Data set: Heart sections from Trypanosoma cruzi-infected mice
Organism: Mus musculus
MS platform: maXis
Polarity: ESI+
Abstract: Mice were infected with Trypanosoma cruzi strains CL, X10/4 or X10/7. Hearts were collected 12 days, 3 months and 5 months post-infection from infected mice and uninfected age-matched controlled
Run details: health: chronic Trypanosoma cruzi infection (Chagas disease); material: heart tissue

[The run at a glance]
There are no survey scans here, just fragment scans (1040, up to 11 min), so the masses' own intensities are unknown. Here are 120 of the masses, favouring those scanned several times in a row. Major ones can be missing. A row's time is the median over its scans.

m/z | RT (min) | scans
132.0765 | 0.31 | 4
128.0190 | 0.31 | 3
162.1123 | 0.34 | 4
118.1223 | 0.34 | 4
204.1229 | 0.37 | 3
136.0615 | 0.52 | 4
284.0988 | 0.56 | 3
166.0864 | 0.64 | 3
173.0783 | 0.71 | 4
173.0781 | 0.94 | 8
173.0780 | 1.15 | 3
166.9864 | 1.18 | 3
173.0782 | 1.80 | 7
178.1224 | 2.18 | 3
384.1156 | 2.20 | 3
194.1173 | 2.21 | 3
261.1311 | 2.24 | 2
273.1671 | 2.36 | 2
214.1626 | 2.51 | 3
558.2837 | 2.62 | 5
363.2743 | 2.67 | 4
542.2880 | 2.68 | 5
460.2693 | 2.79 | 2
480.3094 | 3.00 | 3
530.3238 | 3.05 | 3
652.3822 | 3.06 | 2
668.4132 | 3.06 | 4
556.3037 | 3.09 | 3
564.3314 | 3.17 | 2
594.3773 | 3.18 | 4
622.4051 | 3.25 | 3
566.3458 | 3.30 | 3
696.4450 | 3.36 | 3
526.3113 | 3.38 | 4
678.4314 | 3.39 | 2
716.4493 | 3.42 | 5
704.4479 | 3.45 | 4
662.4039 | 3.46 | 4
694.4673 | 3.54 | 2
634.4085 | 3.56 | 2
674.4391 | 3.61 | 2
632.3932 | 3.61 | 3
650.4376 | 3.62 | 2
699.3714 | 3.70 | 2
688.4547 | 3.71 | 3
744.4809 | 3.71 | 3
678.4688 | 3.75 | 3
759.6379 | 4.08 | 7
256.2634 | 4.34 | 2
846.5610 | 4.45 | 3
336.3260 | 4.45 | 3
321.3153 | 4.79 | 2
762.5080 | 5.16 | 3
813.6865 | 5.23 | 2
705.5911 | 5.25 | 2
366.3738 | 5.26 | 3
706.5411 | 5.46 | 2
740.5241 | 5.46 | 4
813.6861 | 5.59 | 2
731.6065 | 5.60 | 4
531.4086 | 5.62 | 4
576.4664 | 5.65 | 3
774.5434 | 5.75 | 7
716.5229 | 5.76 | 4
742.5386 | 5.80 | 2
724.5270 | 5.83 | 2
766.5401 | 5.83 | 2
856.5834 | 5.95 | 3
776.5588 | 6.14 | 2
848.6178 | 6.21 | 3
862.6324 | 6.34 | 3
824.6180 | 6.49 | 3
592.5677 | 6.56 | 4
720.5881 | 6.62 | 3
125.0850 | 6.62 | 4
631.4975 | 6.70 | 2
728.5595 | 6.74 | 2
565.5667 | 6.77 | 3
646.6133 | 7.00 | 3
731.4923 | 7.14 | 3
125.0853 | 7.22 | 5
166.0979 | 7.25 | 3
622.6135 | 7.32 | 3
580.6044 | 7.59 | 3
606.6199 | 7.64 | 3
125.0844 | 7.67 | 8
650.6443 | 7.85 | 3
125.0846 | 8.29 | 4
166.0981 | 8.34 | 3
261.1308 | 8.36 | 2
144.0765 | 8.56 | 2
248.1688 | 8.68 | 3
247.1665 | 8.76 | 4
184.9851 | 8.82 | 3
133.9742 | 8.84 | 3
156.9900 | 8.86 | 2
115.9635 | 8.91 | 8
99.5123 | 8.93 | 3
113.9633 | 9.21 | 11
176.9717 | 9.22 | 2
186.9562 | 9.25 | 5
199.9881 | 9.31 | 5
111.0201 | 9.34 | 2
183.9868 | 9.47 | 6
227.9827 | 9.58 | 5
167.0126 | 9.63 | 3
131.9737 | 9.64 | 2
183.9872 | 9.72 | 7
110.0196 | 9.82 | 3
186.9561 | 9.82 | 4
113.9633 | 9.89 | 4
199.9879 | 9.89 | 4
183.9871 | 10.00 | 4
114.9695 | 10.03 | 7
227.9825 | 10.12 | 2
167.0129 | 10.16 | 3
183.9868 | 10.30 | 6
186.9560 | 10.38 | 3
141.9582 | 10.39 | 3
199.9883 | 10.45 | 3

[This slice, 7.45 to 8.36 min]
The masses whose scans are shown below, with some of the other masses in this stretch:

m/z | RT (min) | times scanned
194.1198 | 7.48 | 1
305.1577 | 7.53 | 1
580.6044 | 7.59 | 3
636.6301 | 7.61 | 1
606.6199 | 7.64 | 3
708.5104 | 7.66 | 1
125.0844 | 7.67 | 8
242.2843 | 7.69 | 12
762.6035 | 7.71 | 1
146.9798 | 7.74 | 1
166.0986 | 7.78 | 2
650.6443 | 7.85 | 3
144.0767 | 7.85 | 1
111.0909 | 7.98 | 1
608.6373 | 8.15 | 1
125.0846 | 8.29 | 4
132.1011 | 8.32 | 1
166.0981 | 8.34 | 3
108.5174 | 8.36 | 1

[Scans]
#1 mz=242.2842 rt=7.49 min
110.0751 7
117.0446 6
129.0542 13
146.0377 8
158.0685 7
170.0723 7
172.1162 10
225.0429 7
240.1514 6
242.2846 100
Tentative composition C16H36N+.

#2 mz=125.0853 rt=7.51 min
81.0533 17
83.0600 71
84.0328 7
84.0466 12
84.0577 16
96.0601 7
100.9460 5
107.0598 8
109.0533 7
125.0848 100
No confident formula. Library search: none.

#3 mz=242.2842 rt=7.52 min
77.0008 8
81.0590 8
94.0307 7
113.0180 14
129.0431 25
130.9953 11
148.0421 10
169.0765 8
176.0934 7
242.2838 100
Tentative composition C16H36N+.

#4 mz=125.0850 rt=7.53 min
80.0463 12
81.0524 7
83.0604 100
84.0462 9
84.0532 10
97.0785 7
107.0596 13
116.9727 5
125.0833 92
No confident formula. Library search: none.

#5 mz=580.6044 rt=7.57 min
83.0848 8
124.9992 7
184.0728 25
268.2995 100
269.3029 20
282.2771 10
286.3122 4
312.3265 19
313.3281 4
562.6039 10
C38H78NO2+; most likely C38H77NO2 as [M+H]+. No structure assigned. (p = 0.83).
Assigned peaks:
  83.0848 C6H11+
  268.2995 C18H38N+
  282.2771 C18H36NO+
  312.3265 C20H42NO+
Structure candidates for C38H77NO2 [M+H]+, most likely first:
  N-[(2S,3R)-3-hydroxyoctadecan-2-yl]icosanamide, CCCCCCCCCCCCCCCCCCCC(=O)NC(C)C(O)CCCCCCCCCCCCCCC 8%
  N-(1-hydroxyoctadecan-2-yl)icosanamide, CCCCCCCCCCCCCCCCCCCC(=O)NC(CO)CCCCCCCCCCCCCCCC 5%
  not listed 87%

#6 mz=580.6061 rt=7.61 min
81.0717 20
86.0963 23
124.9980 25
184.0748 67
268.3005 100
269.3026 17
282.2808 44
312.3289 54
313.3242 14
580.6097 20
Small ions: 86.0963 C5H12N+. No confident formula. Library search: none.

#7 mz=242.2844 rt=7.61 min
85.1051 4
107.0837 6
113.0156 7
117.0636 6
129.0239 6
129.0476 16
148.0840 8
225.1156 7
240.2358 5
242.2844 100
Tentative composition C16H36N+.

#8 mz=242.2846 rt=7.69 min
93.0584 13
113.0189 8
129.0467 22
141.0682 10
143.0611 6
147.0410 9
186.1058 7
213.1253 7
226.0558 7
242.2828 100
Tentative composition C16H36N+.

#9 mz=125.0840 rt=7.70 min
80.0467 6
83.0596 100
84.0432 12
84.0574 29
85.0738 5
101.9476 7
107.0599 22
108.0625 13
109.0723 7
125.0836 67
No confident formula. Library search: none.

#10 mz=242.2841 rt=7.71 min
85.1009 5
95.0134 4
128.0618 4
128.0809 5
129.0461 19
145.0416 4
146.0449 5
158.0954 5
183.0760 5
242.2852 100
Small ions: 85.1009 C6H13+. No confident formula. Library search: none.

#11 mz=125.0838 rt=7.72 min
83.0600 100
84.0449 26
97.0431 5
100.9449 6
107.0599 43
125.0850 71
Small ions: 84.0449 C4H6NO+, 83.0600 C4H7N2+. Commonly read as 84.0449 (glutamate or glutamine fragment), though other structures fit. No confident formula. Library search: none.

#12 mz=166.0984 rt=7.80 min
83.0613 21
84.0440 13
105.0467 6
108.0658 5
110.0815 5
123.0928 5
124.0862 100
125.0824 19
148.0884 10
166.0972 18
C8H12N3O+; most likely C8H11N3O as [M+H]+. No structure assigned. This scan alone may not settle the call. (p = 0.80).
Assigned peaks:
  84.0440 C4H6NO+
  124.0862 C6H10N3+
  166.0972 C8H12N3O+ (precursor)
Structure candidates for C8H11N3O [M+H]+, most likely first:
  N-(2,5-dimethylpyrimidin-4-yl)acetamide, CC(=O)Nc1nc(C)ncc1C (in silico) 7%
  CC(=O)Nc1cnc(C)nc1C (in silico) 3%
  CC(=O)Nc1nc(C)cnc1C (in silico) 3%
  not listed 87%

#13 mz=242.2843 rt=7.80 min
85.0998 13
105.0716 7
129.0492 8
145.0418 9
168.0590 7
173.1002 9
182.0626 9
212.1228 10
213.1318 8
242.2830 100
The ion is C16H36N+.

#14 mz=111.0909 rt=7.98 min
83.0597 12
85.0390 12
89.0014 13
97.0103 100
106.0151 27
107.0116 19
Tentative composition C6H11N2+. The call may need more than this one scan. Much of the strong signal is not assigned to this ion.

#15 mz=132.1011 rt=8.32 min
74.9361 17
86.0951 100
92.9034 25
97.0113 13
C6H14NO2+; most likely C6H13NO2 as [M+H]+. No structure assigned. (p = 0.83).
Assigned peaks:
  86.0951 C5H12N+
Structure candidates for C6H13NO2 [M+H]+, most likely first:
  Leucine, CC(C)CC(N)C(=O)O 34%
  not listed 66%

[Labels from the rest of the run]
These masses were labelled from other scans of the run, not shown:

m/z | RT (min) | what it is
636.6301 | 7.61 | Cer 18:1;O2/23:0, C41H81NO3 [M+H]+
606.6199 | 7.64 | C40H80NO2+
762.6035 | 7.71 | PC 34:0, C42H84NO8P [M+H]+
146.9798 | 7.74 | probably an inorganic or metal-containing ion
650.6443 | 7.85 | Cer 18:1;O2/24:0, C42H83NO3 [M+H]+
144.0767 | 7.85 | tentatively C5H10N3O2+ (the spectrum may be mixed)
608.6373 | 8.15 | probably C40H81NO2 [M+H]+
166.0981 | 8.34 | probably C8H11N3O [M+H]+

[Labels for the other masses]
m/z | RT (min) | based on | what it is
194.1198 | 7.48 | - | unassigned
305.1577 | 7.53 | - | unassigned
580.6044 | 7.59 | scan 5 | probably C38H77NO2 [M+H]+
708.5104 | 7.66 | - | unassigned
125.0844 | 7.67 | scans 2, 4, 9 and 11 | unassigned
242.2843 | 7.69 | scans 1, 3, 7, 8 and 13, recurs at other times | tentatively C16H36N+ (perhaps background, or a peak's tail)
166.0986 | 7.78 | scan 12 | probably C8H11N3O [M+H]+
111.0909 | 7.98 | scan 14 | tentatively C6H11N2+ (the spectrum may be mixed)
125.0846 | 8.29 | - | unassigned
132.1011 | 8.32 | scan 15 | probably C6H13NO2 [M+H]+
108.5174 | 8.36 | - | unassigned